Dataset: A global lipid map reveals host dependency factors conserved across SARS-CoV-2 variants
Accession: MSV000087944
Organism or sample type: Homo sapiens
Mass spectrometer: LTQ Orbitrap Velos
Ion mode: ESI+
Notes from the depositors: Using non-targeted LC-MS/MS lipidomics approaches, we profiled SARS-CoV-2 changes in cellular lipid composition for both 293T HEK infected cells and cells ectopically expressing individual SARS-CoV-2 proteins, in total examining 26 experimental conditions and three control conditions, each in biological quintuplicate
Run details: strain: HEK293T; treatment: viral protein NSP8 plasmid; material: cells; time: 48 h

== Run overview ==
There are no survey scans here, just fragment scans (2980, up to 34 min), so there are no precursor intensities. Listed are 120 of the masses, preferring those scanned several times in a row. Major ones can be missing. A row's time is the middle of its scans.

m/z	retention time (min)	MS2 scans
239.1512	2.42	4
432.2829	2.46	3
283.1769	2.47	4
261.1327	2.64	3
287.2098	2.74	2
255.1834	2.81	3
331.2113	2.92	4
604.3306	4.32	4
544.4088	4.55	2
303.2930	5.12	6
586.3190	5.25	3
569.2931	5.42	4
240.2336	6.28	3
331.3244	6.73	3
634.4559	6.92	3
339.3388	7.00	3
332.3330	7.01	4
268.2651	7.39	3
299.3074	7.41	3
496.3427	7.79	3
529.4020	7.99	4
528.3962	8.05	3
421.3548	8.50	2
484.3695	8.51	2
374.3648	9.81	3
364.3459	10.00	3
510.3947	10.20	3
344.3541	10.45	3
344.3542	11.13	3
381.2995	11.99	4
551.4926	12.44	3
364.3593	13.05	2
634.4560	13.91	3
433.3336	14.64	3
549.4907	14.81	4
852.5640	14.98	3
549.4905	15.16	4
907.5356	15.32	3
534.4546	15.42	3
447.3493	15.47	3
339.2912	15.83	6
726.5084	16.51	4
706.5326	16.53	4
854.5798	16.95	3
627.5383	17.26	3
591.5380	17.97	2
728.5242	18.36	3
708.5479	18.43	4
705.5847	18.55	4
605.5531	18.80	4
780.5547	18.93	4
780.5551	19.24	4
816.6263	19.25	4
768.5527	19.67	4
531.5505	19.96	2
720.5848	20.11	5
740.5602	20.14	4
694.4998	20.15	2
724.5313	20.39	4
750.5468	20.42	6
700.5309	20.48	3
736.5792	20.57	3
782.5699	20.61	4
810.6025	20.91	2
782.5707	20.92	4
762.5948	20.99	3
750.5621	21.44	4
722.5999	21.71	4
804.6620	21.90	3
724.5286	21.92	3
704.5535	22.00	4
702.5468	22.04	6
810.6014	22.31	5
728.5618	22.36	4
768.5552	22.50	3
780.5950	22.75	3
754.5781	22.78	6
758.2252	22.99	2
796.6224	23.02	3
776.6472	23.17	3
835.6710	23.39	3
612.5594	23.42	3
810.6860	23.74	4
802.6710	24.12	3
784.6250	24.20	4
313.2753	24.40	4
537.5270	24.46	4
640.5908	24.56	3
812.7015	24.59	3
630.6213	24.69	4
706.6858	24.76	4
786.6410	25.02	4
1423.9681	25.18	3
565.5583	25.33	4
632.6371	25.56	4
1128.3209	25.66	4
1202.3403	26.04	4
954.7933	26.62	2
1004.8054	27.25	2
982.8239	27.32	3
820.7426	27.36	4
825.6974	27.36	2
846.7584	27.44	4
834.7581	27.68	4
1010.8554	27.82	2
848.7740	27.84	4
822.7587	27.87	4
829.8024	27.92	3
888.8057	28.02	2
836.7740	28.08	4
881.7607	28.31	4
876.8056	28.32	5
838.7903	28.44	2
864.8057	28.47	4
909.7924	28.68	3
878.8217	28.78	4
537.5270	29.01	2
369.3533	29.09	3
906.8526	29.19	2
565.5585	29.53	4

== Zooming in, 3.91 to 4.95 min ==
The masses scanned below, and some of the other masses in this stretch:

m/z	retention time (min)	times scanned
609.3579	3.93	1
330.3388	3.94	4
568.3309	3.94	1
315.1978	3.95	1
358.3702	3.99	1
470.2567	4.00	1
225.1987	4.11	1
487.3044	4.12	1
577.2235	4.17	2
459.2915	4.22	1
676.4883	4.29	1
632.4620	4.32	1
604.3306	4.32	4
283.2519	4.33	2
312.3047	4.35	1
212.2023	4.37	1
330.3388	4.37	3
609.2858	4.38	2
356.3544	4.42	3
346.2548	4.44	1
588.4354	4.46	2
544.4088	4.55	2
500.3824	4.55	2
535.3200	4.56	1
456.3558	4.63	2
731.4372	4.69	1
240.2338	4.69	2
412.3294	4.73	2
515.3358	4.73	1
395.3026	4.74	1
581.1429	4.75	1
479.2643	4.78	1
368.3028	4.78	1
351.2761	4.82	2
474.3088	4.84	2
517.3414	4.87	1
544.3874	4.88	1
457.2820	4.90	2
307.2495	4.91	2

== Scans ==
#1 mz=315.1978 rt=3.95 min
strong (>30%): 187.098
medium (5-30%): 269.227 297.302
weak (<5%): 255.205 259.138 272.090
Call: Ion formula probably C20H27O3+. This scan alone may not settle the call. Some main peaks are unassigned, so the spectrum may be mixed.

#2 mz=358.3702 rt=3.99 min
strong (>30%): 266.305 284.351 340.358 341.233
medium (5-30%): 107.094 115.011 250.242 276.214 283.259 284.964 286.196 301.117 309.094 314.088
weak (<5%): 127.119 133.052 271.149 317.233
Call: Ion formula probably C22H48NO2+.

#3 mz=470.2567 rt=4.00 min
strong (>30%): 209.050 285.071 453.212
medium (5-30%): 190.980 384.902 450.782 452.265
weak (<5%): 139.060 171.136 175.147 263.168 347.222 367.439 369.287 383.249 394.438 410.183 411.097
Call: Ion formula probably C27H36NO6+. This scan alone may not settle the call. Some main peaks are unassigned, so the spectrum may be mixed.

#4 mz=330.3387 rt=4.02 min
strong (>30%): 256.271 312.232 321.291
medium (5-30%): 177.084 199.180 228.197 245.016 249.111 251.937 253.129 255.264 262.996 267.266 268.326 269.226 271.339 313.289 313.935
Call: Ion formula probably C20H44NO2+. Some main peaks are unassigned, so the spectrum may be mixed.

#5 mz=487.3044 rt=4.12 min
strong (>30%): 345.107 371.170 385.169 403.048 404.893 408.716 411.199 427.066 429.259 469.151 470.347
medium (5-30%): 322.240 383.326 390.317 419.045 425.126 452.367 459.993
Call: Ion formula probably C24H43N2O8+. This ion alone may not settle the call. Some main peaks are unassigned, so the spectrum may be mixed.

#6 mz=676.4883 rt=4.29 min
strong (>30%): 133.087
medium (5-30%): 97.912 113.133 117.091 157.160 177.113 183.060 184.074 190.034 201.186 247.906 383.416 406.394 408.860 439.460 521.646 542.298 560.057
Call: Tentatively CCCCCCCCOCCOCCOCCOCCOCCOCCOCCOCCOCCOCCOCCOCCO (C32H66O13, [M+NH4]+). Confidence 0.60.
Structure candidates for C32H66O13 [M+NH4]+, most likely first:
- CCCCCCCCOCCOCCOCCOCCOCCOCCOCCOCCOCCOCCOCCOCCO 60%
- other 40%
Assigned peaks:
- m/z 113.133 C8H17+
- m/z 117.091 C6H13O2+
- m/z 133.087 C6H13O3+
- m/z 157.160 C10H21O+
- m/z 177.113 C8H17O4+
- m/z 201.186 C12H25O2+

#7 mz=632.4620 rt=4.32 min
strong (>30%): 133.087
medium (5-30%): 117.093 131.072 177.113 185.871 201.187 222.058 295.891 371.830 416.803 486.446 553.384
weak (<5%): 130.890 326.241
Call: Tentatively CCCCCCCCOCCOCCOCCOCCOCCOCCOCCOCCOCCOCCOCCO (C30H62O12, [M+NH4]+). Confidence 0.63.
Structure candidates for C30H62O12 [M+NH4]+, most likely first:
- CCCCCCCCOCCOCCOCCOCCOCCOCCOCCOCCOCCOCCOCCO 63%
- other 37%
Assigned peaks:
- m/z 117.093 C6H13O2+
- m/z 131.072 C6H11O3+
- m/z 133.087 C6H13O3+
- m/z 177.113 C8H17O4+
- m/z 201.187 C12H25O2+

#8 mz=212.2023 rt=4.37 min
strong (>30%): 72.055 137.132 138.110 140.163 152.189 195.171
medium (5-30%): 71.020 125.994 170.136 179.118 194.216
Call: Ion formula probably C13H26NO+. This scan alone may not settle the call. Some main peaks are unassigned, so the spectrum may be mixed.

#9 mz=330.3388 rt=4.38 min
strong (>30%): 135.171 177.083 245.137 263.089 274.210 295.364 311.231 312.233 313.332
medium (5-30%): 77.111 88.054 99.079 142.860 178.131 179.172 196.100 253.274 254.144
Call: Ion formula probably C20H44NO2+. Some main peaks are unassigned, so the spectrum may be mixed.

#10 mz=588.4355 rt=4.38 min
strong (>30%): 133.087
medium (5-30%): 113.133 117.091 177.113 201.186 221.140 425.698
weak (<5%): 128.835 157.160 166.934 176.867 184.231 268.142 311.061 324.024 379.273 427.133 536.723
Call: Tentatively CCCCCCCCOCCOCCOCCOCCOCCOCCOCCOCCOCCOCCO (C28H58O11, [M+NH4]+). Confidence 0.58. Class: Organooxygen compounds.
Structure candidates for C28H58O11 [M+NH4]+, most likely first:
- CCCCCCCCOCCOCCOCCOCCOCCOCCOCCOCCOCCOCCO 58%
- CCCCC(CC)COCCOCCOCCOCCOCCOCCOCCOCCOCCOCCO 5%
- other 37%
Assigned peaks:
- m/z 113.133 C8H17+
- m/z 117.091 C6H13O2+
- m/z 133.087 C6H13O3+
- m/z 157.160 C10H21O+
- m/z 177.113 C8H17O4+
- m/z 201.186 C12H25O2+
- m/z 221.140 C10H21O5+

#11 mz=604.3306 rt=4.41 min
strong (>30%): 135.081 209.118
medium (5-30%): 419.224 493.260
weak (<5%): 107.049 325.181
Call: Likely CC(C)(c1ccc(O)cc1)c1ccc(OCC(O)COc2ccc(C(C)(C)c3ccc(OCC(O)CO)cc3)cc2)cc1 (C36H42O7, [M+NH4]+). Confidence 0.75.
Structure candidates for C36H42O7 [M+NH4]+, most likely first:
- CC(C)(c1ccc(O)cc1)c1ccc(OCC(O)COc2ccc(C(C)(C)c3ccc(OCC(O)CO)cc3)cc2)cc1 75%
- CC(C)(c1ccc(OCC(O)CO)cc1)c1ccc(Oc2ccc(C(C)(C)c3ccc(OCC(O)CO)cc3)cc2)cc1 4%
- other 21%
Assigned peaks:
- m/z 135.081 C9H11O+ from *C(C)(C)c1ccc(O)cc1
- m/z 209.118 C12H17O3+ from *C(C)(C)c1ccc(OCC(O)CO)cc1
- m/z 325.181 C21H25O3+
- m/z 419.224 C27H31O4+
- m/z 493.260 C30H37O6+

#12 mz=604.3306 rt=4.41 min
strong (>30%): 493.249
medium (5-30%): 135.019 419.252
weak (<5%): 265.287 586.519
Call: The ion is C36H46NO7+. This scan alone may not settle the call. Confidence 0.96.
Assigned peaks:
- m/z 493.249 C29H35NO6+•

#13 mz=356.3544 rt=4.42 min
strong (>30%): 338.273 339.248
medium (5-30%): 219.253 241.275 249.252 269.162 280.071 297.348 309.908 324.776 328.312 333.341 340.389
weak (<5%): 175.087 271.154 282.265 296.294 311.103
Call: Ion formula probably C22H46NO2+. Some main peaks are unassigned, so the spectrum may be mixed.

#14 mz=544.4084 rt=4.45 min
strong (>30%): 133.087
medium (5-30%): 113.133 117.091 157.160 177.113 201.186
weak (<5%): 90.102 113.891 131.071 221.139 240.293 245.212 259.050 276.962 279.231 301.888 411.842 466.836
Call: Tentatively CCCCCCCCOCCOCCOCCOCCOCCOCCOCCOCCOCCO (C26H54O10, [M+NH4]+). Confidence 0.55. Class: Organooxygen compounds.
Structure candidates for C26H54O10 [M+NH4]+, most likely first:
- CCCCCCCCOCCOCCOCCOCCOCCOCCOCCOCCOCCO 55%
- CCCCC(CC)COCCOCCOCCOCCOCCOCCOCCOCCOCCO 6%
- other 39%
Assigned peaks:
- m/z 113.133 C8H17+
- m/z 117.091 C6H13O2+
- m/z 131.071 C6H11O3+
- m/z 133.087 C6H13O3+
- m/z 157.160 C10H21O+
- m/z 177.113 C8H17O4+
- m/z 201.186 C12H25O2+
- m/z 221.139 C10H21O5+
- m/z 245.212 C14H29O3+

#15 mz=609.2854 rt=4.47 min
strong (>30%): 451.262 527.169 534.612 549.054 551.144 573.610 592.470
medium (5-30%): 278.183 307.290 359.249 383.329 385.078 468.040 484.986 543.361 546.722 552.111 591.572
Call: Comes out with scan 11, and the two masses fit one molecule, C36H42O7, as [M+NH4]+ there and [M+Na]+ here. That would make the ion C36H42NaO7+.

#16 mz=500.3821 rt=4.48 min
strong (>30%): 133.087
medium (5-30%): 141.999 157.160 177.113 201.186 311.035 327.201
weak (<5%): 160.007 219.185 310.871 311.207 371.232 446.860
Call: Tentatively CCCCCCCCOCCOCCOCCOCCOCCOCCOCCOCCO (C24H50O9, [M+NH4]+). Confidence 0.64. Class: Organooxygen compounds.
Structure candidates for C24H50O9 [M+NH4]+, most likely first:
- CCCCCCCCOCCOCCOCCOCCOCCOCCOCCOCCO 64%
- CCCCCCCCC(O)COCCOCCOCCOCCOCCOCCOCCO 3%
- other 33%
Assigned peaks:
- m/z 133.087 C6H13O3+
- m/z 157.160 C10H21O+
- m/z 177.113 C8H17O4+
- m/z 201.186 C12H25O2+
- m/z 311.207 C14H31O7+

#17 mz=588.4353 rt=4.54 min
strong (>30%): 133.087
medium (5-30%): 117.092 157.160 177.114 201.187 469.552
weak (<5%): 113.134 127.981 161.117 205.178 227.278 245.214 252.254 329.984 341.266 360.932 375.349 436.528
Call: Fragments with one fitting formula: 157.160 C10H21O+, 133.087 C6H13O3+, 117.092 C6H13O2+. Commonly read as 133.087 (polyethylene glycol unit), though other structures fit.

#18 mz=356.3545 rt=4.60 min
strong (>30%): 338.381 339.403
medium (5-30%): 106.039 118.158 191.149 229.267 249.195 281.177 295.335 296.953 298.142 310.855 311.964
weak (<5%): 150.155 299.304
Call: Ion formula probably C22H46NO2+. Some main peaks are unassigned, so the spectrum may be mixed.

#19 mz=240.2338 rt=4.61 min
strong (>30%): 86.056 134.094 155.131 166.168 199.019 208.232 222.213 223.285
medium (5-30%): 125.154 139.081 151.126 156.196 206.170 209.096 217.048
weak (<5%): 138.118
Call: Ion formula probably C15H30NO+. This scan alone may not settle the call. Some main peaks are unassigned, so the spectrum may be mixed.

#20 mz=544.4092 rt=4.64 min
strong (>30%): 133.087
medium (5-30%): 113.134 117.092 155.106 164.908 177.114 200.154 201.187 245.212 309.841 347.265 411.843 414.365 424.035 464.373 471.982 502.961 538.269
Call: Fragments with one fitting formula: 133.087 C6H13O3+, 117.092 C6H13O2+. Commonly read as 133.087 (polyethylene glycol unit), though other structures fit.

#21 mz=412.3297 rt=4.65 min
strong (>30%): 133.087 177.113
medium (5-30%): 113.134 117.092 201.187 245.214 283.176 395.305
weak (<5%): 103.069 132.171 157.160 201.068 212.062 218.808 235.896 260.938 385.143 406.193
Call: Tentatively CCCCCCCCOCCOCCOCCOCCOCCOCCO (C20H42O7, [M+NH4]+). Confidence 0.52.
Structure candidates for C20H42O7 [M+NH4]+, most likely first:
- CCCCCCCCOCCOCCOCCOCCOCCOCCO 52%
- other 48%
Assigned peaks:
- m/z 113.134 C8H17+
- m/z 117.092 C6H13O2+
- m/z 133.087 C6H13O3+
- m/z 157.160 C10H21O+
- m/z 177.113 C8H17O4+
- m/z 201.187 C12H25O2+
- m/z 283.176 C12H27O7+

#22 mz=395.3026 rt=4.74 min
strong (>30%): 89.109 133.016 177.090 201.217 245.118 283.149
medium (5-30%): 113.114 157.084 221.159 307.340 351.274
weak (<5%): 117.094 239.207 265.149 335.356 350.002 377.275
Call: Appears at about the same time as scan 21, and the two masses fit one molecule, C20H42O7, as [M+NH4]+ there and [M+H]+ here. The ion is then C20H43O7+.

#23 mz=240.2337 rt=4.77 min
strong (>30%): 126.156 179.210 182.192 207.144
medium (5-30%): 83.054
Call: Ion formula probably C15H30NO+. This scan alone may not settle the call. Some main peaks are unassigned, so the spectrum may be mixed.

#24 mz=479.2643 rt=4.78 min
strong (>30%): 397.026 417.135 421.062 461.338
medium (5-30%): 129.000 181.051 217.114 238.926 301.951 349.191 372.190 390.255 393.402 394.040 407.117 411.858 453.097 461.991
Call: Ion formula probably C24H40NaO8+. This ion alone may not settle the call. Some main peaks are unassigned, so the spectrum may be mixed.

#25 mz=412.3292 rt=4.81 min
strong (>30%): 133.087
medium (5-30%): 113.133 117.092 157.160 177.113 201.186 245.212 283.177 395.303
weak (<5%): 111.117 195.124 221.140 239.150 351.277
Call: Tentatively CCCCCCCCOCCOCCOCCOCCOCCOCCO (C20H42O7, [M+NH4]+). Confidence 0.54.
Structure candidates for C20H42O7 [M+NH4]+, most likely first:
- CCCCCCCCOCCOCCOCCOCCOCCOCCO 54%
- other 46%
Assigned peaks:
- m/z 113.133 C8H17+
- m/z 117.092 C6H13O2+
- m/z 133.087 C6H13O3+
- m/z 157.160 C10H21O+
- m/z 177.113 C8H17O4+
- m/z 195.124 C8H19O5+
- m/z 201.186 C12H25O2+
- m/z 221.140 C10H21O5+
- m/z 239.150 C10H23O6+
- m/z 283.177 C12H27O7+
- m/z 395.303 C20H43O7+ loss of NH3

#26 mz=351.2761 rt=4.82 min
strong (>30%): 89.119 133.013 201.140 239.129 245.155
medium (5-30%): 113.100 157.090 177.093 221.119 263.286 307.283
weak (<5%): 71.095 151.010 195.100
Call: The ion is C18H39O6+. This scan alone may not settle the call. Some main peaks are unassigned, so the spectrum may be mixed.

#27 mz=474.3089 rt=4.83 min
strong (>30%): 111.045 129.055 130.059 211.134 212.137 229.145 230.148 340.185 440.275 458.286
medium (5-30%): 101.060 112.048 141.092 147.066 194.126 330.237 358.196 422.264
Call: Ion formula probably C24H44NO8+.

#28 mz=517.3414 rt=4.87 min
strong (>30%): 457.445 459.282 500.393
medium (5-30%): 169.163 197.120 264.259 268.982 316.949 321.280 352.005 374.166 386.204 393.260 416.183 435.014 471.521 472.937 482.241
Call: Ion formula probably C28H45N4O5+. This scan alone may not settle the call. Some main peaks are unassigned, so the spectrum may be mixed.

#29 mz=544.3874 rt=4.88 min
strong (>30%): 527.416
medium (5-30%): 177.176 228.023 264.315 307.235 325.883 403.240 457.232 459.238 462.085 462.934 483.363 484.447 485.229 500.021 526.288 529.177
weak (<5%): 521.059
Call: Ion formula probably C29H54NO8+. This scan alone may not settle the call. Some main peaks are unassigned, so the spectrum may be mixed.

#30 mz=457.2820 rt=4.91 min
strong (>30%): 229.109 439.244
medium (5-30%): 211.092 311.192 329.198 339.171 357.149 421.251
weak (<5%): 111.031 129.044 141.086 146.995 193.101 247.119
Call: Ion formula probably C24H41O8+. This scan alone may not settle the call. Some main peaks are unassigned, so the spectrum may be mixed.

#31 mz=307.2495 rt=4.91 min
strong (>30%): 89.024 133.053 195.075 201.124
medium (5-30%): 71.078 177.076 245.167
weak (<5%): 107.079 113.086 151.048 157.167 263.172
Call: The ion is C16H35O5+. This scan alone may not settle the call. Some main peaks are unassigned, so the spectrum may be mixed.

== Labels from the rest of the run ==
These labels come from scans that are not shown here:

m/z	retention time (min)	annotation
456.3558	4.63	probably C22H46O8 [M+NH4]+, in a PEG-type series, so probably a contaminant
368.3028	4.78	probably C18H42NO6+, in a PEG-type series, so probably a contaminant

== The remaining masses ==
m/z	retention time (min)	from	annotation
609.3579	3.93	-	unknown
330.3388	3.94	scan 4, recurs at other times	tentatively C20H44NO2+ (the spectrum may be mixed) (perhaps background, or a peak's tail)
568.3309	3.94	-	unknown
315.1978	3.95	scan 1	tentatively C20H27O3+ (the spectrum may be mixed)
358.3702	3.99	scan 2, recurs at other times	tentatively C22H48NO2+ (perhaps background, or a peak's tail)
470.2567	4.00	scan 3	tentatively C27H36NO6+ (the spectrum may be mixed)
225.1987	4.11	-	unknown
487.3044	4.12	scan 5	tentatively C24H43N2O8+ (the spectrum may be mixed)
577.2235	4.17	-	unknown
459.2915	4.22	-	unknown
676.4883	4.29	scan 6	tentatively CCCCCCCCOCCOCCOCCOCCOCCOCCOCCOCCOCCOCCOCCOCCO, C32H66O13 [M+NH4]+, usually a lab contaminant
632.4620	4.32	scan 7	tentatively CCCCCCCCOCCOCCOCCOCCOCCOCCOCCOCCOCCOCCOCCO, C30H62O12 [M+NH4]+, usually a lab contaminant
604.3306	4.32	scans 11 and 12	likely CC(C)(c1ccc(O)cc1)c1ccc(OCC(O)COc2ccc(C(C)(C)c3ccc(OCC(O)CO)cc3)cc2)cc1, C36H42O7 [M+NH4]+, usually a lab contaminant
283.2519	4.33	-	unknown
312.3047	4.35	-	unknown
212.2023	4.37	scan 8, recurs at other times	tentatively C13H26NO+ (the spectrum may be mixed) (perhaps background, or a peak's tail)
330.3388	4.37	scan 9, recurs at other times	tentatively C20H44NO2+ (the spectrum may be mixed) (perhaps background, or a peak's tail)
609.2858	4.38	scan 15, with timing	probably [M+Na]+ of the molecule that gives 604.3306 (C36H42O7), usually a lab contaminant
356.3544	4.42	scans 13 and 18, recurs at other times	tentatively C22H46NO2+ (the spectrum may be mixed) (perhaps background, or a peak's tail)
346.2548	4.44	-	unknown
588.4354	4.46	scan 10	tentatively CCCCCCCCOCCOCCOCCOCCOCCOCCOCCOCCOCCOCCO, C28H58O11 [M+NH4]+, usually a lab contaminant
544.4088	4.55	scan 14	tentatively CCCCCCCCOCCOCCOCCOCCOCCOCCOCCOCCOCCO, C26H54O10 [M+NH4]+, usually a lab contaminant
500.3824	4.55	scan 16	tentatively CCCCCCCCOCCOCCOCCOCCOCCOCCOCCOCCO, C24H50O9 [M+NH4]+, usually a lab contaminant
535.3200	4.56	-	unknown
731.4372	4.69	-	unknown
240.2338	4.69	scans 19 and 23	tentatively C15H30NO+ (the spectrum may be mixed)
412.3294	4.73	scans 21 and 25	tentatively CCCCCCCCOCCOCCOCCOCCOCCOCCO, C20H42O7 [M+NH4]+, usually a lab contaminant
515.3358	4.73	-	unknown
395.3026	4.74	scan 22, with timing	probably [M+H]+ of the molecule that gives 412.3294 (tentatively CCCCCCCCOCCOCCOCCOCCOCCOCCO), usually a lab contaminant
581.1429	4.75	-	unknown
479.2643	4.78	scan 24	tentatively C24H40NaO8+ (the spectrum may be mixed)
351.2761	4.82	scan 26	probably C18H39O6+ (the spectrum may be mixed)
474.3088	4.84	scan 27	tentatively C24H44NO8+
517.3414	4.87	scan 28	tentatively C28H45N4O5+ (the spectrum may be mixed)
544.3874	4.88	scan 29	tentatively C29H54NO8+ (the spectrum may be mixed)
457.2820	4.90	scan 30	tentatively C24H41O8+ (the spectrum may be mixed)
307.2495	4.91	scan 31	probably C16H35O5+ (the spectrum may be mixed)

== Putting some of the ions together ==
- At 4.32 min, 2 masses probably come from one molecule, likely CC(C)(c1ccc(O)cc1)c1ccc(OCC(O)COc2ccc(C(C)(C)c3ccc(OCC(O)CO)cc3)cc2)cc1 (C36H42O7), usually a lab contaminant: 604.3306 [M+NH4]+ and 609.2858 [M+Na]+.
- At 4.73 min, 2 masses probably come from one molecule, tentatively CCCCCCCCOCCOCCOCCOCCOCCOCCO (C20H42O7), usually a lab contaminant: 412.3294 [M+NH4]+ and 395.3026 [M+H]+.